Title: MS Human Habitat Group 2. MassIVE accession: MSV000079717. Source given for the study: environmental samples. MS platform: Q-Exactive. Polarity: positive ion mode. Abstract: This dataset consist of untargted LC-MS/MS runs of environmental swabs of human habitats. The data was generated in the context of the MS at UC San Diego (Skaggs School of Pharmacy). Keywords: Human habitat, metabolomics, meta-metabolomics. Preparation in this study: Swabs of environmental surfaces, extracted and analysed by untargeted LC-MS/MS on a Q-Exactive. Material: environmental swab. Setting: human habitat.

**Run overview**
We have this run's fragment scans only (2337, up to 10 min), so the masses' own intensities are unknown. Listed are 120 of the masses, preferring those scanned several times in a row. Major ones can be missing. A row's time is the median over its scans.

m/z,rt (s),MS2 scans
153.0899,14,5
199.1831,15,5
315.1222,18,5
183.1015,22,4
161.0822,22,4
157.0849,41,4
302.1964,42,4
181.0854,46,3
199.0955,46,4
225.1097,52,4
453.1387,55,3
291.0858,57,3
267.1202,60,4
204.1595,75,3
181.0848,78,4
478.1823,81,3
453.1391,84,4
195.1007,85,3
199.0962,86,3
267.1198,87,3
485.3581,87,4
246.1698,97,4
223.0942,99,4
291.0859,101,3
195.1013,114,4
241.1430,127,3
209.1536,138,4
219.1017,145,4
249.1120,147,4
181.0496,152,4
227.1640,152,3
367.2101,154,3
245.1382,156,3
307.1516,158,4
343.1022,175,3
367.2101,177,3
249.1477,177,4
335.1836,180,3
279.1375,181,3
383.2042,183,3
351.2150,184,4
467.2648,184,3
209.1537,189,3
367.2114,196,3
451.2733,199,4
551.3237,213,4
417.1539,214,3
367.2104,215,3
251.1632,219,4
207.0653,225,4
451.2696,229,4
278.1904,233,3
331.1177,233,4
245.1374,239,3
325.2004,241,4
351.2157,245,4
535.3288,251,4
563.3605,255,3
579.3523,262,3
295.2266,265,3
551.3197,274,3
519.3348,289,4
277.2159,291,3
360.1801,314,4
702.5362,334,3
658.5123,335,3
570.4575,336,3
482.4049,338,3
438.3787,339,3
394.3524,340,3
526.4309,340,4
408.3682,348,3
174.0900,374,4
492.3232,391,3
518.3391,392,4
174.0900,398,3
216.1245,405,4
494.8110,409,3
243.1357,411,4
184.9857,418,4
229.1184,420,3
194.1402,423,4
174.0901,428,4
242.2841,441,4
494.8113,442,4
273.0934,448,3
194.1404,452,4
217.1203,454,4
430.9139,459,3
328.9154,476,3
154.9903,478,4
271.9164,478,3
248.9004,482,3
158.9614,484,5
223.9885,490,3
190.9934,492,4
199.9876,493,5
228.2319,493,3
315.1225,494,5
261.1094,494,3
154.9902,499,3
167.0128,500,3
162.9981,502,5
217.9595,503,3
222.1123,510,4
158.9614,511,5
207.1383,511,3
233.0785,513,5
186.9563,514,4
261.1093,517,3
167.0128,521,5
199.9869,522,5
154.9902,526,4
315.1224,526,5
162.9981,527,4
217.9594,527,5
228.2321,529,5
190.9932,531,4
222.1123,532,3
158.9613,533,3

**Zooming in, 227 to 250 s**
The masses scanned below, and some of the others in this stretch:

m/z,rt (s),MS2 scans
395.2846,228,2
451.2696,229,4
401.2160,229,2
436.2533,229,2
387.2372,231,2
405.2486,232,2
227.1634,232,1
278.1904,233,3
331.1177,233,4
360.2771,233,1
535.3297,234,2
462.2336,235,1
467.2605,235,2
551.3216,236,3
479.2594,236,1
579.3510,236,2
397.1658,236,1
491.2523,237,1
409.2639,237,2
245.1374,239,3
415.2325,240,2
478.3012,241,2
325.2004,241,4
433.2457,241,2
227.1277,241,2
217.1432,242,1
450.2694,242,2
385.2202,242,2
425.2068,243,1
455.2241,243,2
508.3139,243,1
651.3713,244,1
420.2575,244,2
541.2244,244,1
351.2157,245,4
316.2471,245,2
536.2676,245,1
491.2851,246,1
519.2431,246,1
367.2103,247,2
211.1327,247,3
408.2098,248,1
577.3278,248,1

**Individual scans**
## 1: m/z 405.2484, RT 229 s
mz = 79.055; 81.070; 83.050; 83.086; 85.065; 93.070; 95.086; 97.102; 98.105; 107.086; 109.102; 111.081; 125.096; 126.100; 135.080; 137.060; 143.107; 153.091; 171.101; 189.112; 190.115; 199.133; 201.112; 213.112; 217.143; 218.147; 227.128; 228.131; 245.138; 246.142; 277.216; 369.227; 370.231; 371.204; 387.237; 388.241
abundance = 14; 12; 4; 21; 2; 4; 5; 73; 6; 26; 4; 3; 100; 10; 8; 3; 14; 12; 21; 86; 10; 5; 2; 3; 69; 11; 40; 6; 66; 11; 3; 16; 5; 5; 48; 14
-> Ion formula probably C20H37O8+.
Peak assignments: 387.237: C20H35O7+ (H2O lost) | 369.227: C20H33O6+ (2 H2O lost) | 245.138: C12H21O5+ (C8H16O3 lost) | 227.128: C12H19O4+ (C8H18O4 lost) | 217.143: C11H21O4+ (C9H16O4 lost) | 199.133: C11H19O3+ | 189.112: C9H17O4+ | 171.101: C9H15O3+ | 153.091: C9H13O2+ | 143.107: C8H15O2+ | 109.102: C8H13+ | 107.086: C8H11+ | 97.102: C7H13+ | 95.086: C7H11+ | 93.070: C7H9+ | 83.086: C6H11+ | 81.070: C6H9+ | 79.055: C6H7+

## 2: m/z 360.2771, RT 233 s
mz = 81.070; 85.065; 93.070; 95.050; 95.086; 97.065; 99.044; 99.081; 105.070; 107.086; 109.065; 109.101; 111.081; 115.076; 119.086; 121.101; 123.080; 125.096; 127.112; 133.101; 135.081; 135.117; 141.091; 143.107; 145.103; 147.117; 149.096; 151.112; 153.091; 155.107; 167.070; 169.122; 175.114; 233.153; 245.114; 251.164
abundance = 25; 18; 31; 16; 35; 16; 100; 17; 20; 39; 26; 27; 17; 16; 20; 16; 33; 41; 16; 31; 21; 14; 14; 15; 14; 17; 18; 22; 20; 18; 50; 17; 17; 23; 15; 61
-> Small ions: 147.117 C11H15+, 143.107 C8H15O2+, 141.091 C8H13O2+, 135.117 C10H15+, 133.101 C10H13+, 127.112 C8H15O+, 119.086 C9H11+, 115.076 C6H11O2+, 111.081 C7H11O+, 109.101 C8H13+, 109.065 C7H9O+, 107.086 C8H11+, 105.070 C8H9+, 99.081 C6H11O+, 99.044 C5H7O2+, 97.065 C6H9O+, 95.086 C7H11+, 95.050 C6H7O+, 93.070 C7H9+, 85.065 C5H9O+, 81.070 C6H9+.

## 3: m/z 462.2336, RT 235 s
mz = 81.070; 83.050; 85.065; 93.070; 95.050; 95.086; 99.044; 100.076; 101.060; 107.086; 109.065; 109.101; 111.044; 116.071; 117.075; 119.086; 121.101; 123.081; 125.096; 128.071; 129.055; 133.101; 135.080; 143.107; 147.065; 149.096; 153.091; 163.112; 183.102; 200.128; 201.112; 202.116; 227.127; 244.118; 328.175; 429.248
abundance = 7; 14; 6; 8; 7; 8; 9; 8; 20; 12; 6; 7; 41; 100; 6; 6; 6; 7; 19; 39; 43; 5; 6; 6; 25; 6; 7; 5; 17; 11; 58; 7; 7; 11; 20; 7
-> Ion formula probably C21H36NO10+. Estimated probability 0.82.
Peak assignments: 328.175: C16H26NO6+ (C5H10O4 lost) | 244.118: C11H18NO5+ | 201.112: C10H17O4+ | 200.128: C10H18NO3+ | 183.102: C10H15O3+ | 163.112: C11H15O+ | 153.091: C9H13O2+ | 147.065: C6H11O4+ | 143.107: C8H15O2+ | 133.101: C10H13+ | 129.055: C6H9O3+ | 128.071: C6H10NO2+ | 119.086: C9H11+ | 116.071: C5H10NO2+ | 111.044: C6H7O2+ | 109.101: C8H13+ | 109.065: C7H9O+ | 107.086: C8H11+ | 101.060: C5H9O2+ | 100.076: C5H10NO+ | 99.044: C5H7O2+ | 95.086: C7H11+ | 95.050: C6H7O+ | 93.070: C7H9+ | 85.065: C5H9O+ | 83.050: C5H7O+ | 81.070: C6H9+

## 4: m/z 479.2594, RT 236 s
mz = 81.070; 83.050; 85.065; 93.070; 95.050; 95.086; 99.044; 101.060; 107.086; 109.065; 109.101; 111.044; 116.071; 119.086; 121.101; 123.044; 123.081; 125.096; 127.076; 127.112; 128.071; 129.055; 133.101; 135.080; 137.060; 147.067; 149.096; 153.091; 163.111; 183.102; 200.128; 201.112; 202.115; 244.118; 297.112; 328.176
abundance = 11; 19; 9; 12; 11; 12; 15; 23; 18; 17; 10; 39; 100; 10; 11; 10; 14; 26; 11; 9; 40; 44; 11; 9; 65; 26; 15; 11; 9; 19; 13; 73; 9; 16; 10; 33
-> C21H39N2O10+; most likely C21H35NO10 as [M+NH4]+. No structure assigned. Estimated probability 0.79.
Peak assignments: 328.176: C16H26NO6+ (C5H13NO4 lost) | 244.118: C11H18NO5+ | 201.112: C10H17O4+ | 200.128: C10H18NO3+ | 183.102: C10H15O3+ | 163.111: C11H15O+ | 153.091: C9H13O2+ | 137.060: C8H9O2+ | 133.101: C10H13+ | 129.055: C6H9O3+ | 128.071: C6H10NO2+ | 127.112: C8H15O+ | 127.076: C7H11O2+ | 123.044: C7H7O2+ | 119.086: C9H11+ | 116.071: C5H10NO2+ | 111.044: C6H7O2+ | 109.101: C8H13+ | 109.065: C7H9O+ | 107.086: C8H11+ | 101.060: C5H9O2+ | 99.044: C5H7O2+ | 95.086: C7H11+ | 95.050: C6H7O+ | 93.070: C7H9+ | 85.065: C5H9O+ | 83.050: C5H7O+ | 81.070: C6H9+

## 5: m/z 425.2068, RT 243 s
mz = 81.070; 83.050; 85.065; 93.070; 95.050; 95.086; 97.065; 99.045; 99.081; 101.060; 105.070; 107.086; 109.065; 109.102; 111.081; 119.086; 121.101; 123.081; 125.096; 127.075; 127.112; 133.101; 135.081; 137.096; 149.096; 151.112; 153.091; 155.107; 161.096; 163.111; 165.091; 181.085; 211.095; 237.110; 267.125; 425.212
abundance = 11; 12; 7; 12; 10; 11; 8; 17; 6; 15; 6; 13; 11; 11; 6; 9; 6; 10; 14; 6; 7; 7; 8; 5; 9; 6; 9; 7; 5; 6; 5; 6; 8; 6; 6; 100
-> Candidate ion formulas, none certain: C24H29N2O5+ 0.66; C22H34O6P+ 0.09. If right, neutral C24H28N2O5, [M+H]+. Under C24H29N2O5+: assigned product ions: 165.091 C10H13O2+, 163.111 C11H15O+, 161.096 C11H13O+, 155.107 C9H15O2+, 153.091 C9H13O2+, 151.112 C10H15O+, 137.096 C9H13O+, 133.101 C10H13+, 127.112 C8H15O+, 127.075 C7H11O2+, 119.086 C9H11+, 111.081 C7H11O+, 109.102 C8H13+, 109.065 C7H9O+, 107.086 C8H11+, 105.070 C8H9+, 101.060 C5H9O2+, 99.081 C6H11O+, 99.045 C5H7O2+, 97.065 C6H9O+, 95.086 C7H11+, 95.050 C6H7O+, 93.070 C7H9+, 85.065 C5H9O+, 83.050 C5H7O+, 81.070 C6H9+.

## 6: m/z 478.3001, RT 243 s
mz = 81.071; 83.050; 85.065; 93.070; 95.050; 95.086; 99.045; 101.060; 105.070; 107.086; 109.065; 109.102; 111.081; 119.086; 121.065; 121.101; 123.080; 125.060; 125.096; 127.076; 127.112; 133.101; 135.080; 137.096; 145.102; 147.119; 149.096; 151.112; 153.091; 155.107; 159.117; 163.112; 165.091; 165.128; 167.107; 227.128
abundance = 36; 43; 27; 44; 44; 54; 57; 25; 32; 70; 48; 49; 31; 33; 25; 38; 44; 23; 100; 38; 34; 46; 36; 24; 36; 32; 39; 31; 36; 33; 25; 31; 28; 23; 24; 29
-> Ion formula probably C23H44NO9+. Estimated probability 0.58.
Peak assignments: 227.128: C12H19O4+ | 167.107: C10H15O2+ | 165.128: C11H17O+ | 165.091: C10H13O2+ | 163.112: C11H15O+ | 159.117: C12H15+ | 155.107: C9H15O2+ | 153.091: C9H13O2+ | 151.112: C10H15O+ | 145.102: C11H13+ | 137.096: C9H13O+ | 133.101: C10H13+ | 127.112: C8H15O+ | 127.076: C7H11O2+ | 125.060: C7H9O2+ | 121.065: C8H9O+ | 119.086: C9H11+ | 111.081: C7H11O+ | 109.102: C8H13+ | 109.065: C7H9O+ | 107.086: C8H11+ | 105.070: C8H9+ | 101.060: C5H9O2+ | 99.045: C5H7O2+ | 95.086: C7H11+ | 95.050: C6H7O+ | 93.070: C7H9+ | 85.065: C5H9O+ | 83.050: C5H7O+ | 81.071: C6H9+

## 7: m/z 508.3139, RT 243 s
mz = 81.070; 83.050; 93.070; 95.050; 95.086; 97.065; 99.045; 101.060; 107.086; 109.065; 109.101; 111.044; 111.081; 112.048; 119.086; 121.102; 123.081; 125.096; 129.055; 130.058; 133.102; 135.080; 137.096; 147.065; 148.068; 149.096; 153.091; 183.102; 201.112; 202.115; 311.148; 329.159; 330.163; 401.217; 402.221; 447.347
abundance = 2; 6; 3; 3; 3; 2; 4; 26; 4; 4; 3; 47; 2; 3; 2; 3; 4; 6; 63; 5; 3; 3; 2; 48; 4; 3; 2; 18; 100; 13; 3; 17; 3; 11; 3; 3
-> Likely O=C(CCCCC(=O)OCCCCOC(=O)CCCCC(=O)OCCCCO)OCCCCO (C24H42O10, [M+NH4]+). Estimated probability 0.76. Class: Carboxylic acids and derivatives.
Structure candidates for C24H42O10 [M+NH4]+, most likely first: O=C(CCCCC(=O)OCCCCOC(=O)CCCCC(=O)OCCCCO)OCCCCO (0.76) | not listed (0.24)
Peak assignments: 201.112: C10H17O4+ (piece *C(=O)CCCCC(=O)OCCCCO) | 183.102: C10H15O3+ | 147.065: C6H11O4+ | 129.055: C6H9O3+ | 111.044: C6H7O2+ | 107.086: C8H11+ | 101.060: C5H9O2+ | 99.045: C5H7O2+ | 83.050: C5H7O+

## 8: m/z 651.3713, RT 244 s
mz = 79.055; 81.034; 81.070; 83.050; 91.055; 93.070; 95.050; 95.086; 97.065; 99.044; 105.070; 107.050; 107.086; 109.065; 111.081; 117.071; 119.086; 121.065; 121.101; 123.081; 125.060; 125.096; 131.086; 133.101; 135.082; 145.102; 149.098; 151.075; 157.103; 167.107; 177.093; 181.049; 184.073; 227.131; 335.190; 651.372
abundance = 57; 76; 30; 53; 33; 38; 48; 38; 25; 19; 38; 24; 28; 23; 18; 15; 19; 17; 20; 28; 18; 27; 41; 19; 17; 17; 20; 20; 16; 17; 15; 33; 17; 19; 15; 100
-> Small ions: 145.102 C11H13+, 133.101 C10H13+, 131.086 C10H11+, 121.065 C8H9O+, 119.086 C9H11+, 111.081 C7H11O+, 109.065 C7H9O+, 107.086 C8H11+, 107.050 C7H7O+, 105.070 C8H9+, 99.044 C5H7O2+, 97.065 C6H9O+, 95.086 C7H11+, 95.050 C6H7O+, 93.070 C7H9+, 91.055 C7H7+, 83.050 C5H7O+, 81.070 C6H9+, 81.034 C5H5O+, 79.055 C6H7+. Commonly read as 91.055 (benzyl or tropylium), though other structures fit. Candidate ion formulas, none certain: C35H55O11+ 0.19; C33H56NaO11+ 0.09.

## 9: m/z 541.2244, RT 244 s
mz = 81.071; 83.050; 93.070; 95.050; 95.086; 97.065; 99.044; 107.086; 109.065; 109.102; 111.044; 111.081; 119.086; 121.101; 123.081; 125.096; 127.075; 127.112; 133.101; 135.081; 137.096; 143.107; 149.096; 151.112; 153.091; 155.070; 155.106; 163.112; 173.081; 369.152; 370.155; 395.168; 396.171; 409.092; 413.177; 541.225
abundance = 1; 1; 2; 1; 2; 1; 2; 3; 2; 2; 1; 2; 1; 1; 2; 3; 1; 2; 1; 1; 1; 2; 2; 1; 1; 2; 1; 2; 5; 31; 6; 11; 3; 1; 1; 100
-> Ion formula probably C24H38NaO12+. Another ion of the same compound would help confirm this. Estimated probability 0.77.
Peak assignments: 541.225: C24H38NaO12+ (precursor) | 395.168: C18H28NaO8+ (C6H10O4 lost) | 369.152: C16H26NaO8+ (C8H12O4 lost) | 173.081: C8H13O4+ | 163.112: C11H15O+ | 155.106: C9H15O2+ | 155.070: C8H11O3+ | 153.091: C9H13O2+ | 143.107: C8H15O2+ | 137.096: C9H13O+ | 133.101: C10H13+ | 127.112: C8H15O+ | 119.086: C9H11+ | 111.081: C7H11O+ | 111.044: C6H7O2+ | 109.102: C8H13+ | 109.065: C7H9O+ | 107.086: C8H11+ | 99.044: C5H7O2+ | 97.065: C6H9O+ | 95.086: C7H11+ | 95.050: C6H7O+ | 93.070: C7H9+ | 83.050: C5H7O+ | 81.071: C6H9+

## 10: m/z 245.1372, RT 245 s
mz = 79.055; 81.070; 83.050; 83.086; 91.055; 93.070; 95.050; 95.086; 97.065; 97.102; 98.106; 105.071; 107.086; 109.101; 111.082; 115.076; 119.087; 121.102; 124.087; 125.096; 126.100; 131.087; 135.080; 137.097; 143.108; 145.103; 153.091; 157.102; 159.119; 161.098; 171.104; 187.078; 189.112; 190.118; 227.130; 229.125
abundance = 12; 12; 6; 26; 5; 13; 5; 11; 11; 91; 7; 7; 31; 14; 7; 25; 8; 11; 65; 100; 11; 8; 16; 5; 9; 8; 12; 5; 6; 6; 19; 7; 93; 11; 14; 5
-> Candidate ion formulas, none certain: C12H21O5+ 0.69. If right, neutral C12H20O5, [M+H]+. Under C12H21O5+: assigned ions: 189.112 C9H17O4+, 153.091 C9H13O2+, 137.097 C9H13O+, 115.076 C6H11O2+, 109.101 C8H13+, 107.086 C8H11+, 97.102 C7H13+, 97.065 C6H9O+, 95.086 C7H11+, 93.070 C7H9+, 91.055 C7H7+, 83.086 C6H11+, 81.070 C6H9+, 79.055 C6H7+. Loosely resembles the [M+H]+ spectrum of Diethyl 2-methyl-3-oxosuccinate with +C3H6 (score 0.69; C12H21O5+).

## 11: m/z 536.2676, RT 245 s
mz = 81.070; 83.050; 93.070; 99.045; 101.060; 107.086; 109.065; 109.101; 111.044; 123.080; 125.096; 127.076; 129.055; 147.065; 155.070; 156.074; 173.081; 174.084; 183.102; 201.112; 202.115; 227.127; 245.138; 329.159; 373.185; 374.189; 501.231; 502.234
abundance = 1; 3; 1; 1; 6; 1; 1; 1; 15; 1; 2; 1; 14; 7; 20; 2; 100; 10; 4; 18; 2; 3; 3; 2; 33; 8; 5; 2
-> Small ions: 129.055 C6H9O3+, 111.044 C6H7O2+, 101.060 C5H9O2+.

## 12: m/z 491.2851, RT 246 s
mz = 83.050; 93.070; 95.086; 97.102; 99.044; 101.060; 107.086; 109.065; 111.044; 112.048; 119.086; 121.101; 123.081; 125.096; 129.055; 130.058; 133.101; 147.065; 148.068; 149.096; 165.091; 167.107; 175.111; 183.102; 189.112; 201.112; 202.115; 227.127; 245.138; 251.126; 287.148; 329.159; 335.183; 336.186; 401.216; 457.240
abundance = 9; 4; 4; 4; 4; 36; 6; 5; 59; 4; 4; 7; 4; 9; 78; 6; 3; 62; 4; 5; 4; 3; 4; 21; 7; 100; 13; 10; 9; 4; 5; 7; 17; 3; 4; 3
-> [M+H]+ of C24H42O10; best candidate, uncertain: O=C(CCCCC(=O)OCCCCOC(=O)CCCCC(=O)OCCCCO)OCCCCO. Estimated probability 0.69. Class: Carboxylic acids and derivatives.
Structure candidates for C24H42O10 [M+H]+, most likely first: O=C(CCCCC(=O)OCCCCOC(=O)CCCCC(=O)OCCCCO)OCCCCO (0.69) | not listed (0.31)
Peak assignments: 401.216: C20H33O8+ (C4H10O2 lost) | 329.159: C16H25O7+ (C8H18O3 lost) | 287.148: C14H23O6+ | 245.138: C12H21O5+ | 227.127: C12H19O4+ | 201.112: C10H17O4+ | 189.112: C9H17O4+ | 183.102: C10H15O3+ | 147.065: C6H11O4+ | 129.055: C6H9O3+ | 111.044: C6H7O2+ | 109.065: C7H9O+ | 107.086: C8H11+ | 101.060: C5H9O2+ | 99.044: C5H7O2+ | 93.070: C7H9+ | 83.050: C5H7O+

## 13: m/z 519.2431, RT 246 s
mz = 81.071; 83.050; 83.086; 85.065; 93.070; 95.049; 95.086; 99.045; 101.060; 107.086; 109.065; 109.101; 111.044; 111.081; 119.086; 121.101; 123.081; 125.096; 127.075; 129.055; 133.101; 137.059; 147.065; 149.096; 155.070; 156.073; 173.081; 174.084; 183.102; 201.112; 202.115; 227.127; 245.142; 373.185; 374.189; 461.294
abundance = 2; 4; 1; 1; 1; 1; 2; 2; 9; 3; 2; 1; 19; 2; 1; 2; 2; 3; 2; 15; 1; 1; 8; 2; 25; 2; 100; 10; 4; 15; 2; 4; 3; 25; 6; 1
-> C24H39O12+; most likely C24H38O12 as [M+H]+. No structure assigned. Estimated probability 0.74.
Peak assignments: 373.185: C18H29O8+ (C6H10O4 lost) | 201.112: C10H17O4+ | 183.102: C10H15O3+ | 173.081: C8H13O4+ | 155.070: C8H11O3+ | 147.065: C6H11O4+ | 129.055: C6H9O3+ | 111.044: C6H7O2+ | 101.060: C5H9O2+ | 83.050: C5H7O+

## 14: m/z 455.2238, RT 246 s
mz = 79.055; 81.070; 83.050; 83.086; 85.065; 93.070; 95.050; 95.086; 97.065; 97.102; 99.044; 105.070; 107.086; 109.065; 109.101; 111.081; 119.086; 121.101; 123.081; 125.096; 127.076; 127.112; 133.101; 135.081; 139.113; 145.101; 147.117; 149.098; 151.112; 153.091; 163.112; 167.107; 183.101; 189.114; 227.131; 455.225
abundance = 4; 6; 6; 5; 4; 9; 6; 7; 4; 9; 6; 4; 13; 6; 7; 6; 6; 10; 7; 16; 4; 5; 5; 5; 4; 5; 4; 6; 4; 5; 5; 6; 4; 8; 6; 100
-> Ion formula probably C21H36NaO9+.
Peak assignments: 455.225: C21H36NaO9+ (precursor) | 183.101: C10H15O3+ | 167.107: C10H15O2+ | 163.112: C11H15O+ | 153.091: C9H13O2+ | 151.112: C10H15O+ | 147.117: C11H15+ | 145.101: C11H13+ | 133.101: C10H13+ | 127.112: C8H15O+ | 127.076: C7H11O2+ | 119.086: C9H11+ | 111.081: C7H11O+ | 109.101: C8H13+ | 109.065: C7H9O+ | 107.086: C8H11+ | 105.070: C8H9+ | 99.044: C5H7O2+ | 97.102: C7H13+ | 97.065: C6H9O+ | 95.086: C7H11+ | 95.050: C6H7O+ | 93.070: C7H9+ | 85.065: C5H9O+ | 83.086: C6H11+ | 83.050: C5H7O+ | 81.070: C6H9+ | 79.055: C6H7+

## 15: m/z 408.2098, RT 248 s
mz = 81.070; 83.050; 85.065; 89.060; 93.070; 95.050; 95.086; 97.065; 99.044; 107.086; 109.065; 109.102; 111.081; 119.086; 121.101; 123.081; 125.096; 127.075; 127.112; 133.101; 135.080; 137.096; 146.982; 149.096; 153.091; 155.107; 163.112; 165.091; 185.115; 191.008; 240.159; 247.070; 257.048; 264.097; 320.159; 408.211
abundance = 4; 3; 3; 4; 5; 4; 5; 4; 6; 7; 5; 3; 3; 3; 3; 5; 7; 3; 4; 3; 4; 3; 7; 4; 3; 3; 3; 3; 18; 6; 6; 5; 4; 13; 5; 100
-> Small ions: 163.112 C11H15O+, 137.096 C9H13O+, 133.101 C10H13+, 127.112 C8H15O+, 127.075 C7H11O2+, 119.086 C9H11+, 111.081 C7H11O+, 109.102 C8H13+, 109.065 C7H9O+, 107.086 C8H11+, 99.044 C5H7O2+, 97.065 C6H9O+, 95.086 C7H11+, 95.050 C6H7O+, 93.070 C7H9+, 89.060 C4H9O2+, 85.065 C5H9O+, 83.050 C5H7O+, 81.070 C6H9+. Commonly read as 89.060 (polyethylene glycol unit), though other structures fit.

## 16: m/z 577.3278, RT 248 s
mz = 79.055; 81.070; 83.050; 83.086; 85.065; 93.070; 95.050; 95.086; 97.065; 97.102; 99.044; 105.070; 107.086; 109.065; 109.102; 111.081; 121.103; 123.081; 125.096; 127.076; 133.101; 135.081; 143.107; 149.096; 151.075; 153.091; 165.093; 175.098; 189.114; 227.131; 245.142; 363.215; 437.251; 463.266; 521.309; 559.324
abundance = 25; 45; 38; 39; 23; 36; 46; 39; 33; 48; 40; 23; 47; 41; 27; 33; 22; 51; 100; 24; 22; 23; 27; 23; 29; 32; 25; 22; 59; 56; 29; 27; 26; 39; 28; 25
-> Small ions: 143.107 C8H15O2+, 133.101 C10H13+, 127.076 C7H11O2+, 111.081 C7H11O+, 109.102 C8H13+, 109.065 C7H9O+, 107.086 C8H11+, 105.070 C8H9+, 99.044 C5H7O2+, 97.102 C7H13+, 97.065 C6H9O+, 95.086 C7H11+, 95.050 C6H7O+, 93.070 C7H9+, 85.065 C5H9O+, 83.086 C6H11+, 83.050 C5H7O+, 81.070 C6H9+, 79.055 C6H7+. Candidate ion formulas, none certain: C34H45N2O6+ 0.09.

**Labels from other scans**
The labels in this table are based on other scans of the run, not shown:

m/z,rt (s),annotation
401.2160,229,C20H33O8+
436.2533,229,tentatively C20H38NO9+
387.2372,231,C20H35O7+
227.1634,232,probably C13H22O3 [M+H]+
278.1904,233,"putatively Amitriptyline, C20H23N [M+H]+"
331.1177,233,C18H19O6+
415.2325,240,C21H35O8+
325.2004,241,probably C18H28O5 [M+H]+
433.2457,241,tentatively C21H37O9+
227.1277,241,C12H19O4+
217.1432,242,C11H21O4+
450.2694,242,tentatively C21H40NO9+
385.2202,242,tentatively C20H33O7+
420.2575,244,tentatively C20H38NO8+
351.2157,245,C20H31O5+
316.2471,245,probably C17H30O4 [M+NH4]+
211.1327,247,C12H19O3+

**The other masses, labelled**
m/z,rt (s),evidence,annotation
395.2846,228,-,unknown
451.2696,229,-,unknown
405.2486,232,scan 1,tentatively C20H37O8+
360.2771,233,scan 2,unknown
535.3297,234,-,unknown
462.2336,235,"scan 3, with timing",probably [M+H]+ of the molecule that gives 479.2594 (C21H35NO10)
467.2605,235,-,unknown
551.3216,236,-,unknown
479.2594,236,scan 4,probably C21H35NO10 [M+NH4]+
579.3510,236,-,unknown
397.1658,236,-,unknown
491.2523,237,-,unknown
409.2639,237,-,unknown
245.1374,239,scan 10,unknown
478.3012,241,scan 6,tentatively C23H44NO9+
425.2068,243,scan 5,unknown
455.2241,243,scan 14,tentatively C21H36NaO9+
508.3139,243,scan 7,"likely O=C(CCCCC(=O)OCCCCOC(=O)CCCCC(=O)OCCCCO)OCCCCO, C24H42O10 [M+NH4]+, usually a lab contaminant"
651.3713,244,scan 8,unknown
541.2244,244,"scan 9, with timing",probably [M+Na]+ of the molecule that gives 519.2431 (C24H38O12)
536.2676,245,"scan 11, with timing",probably [M+NH4]+ of the molecule that gives 519.2431 (C24H38O12)
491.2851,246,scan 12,"tentatively O=C(CCCCC(=O)OCCCCOC(=O)CCCCC(=O)OCCCCO)OCCCCO, C24H42O10 [M+H]+, usually a lab contaminant"
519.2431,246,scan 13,probably C24H38O12 [M+H]+
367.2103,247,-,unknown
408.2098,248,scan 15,unknown
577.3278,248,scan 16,unknown

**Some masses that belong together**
- At 236 s, 2 masses probably come from one molecule, C21H35NO10: 479.2594 [M+NH4]+ and 462.2336 [M+H]+.
- At 246 s, 3 masses probably come from one molecule, C24H38O12: 519.2431 [M+H]+, 541.2244 [M+Na]+ and 536.2676 [M+NH4]+.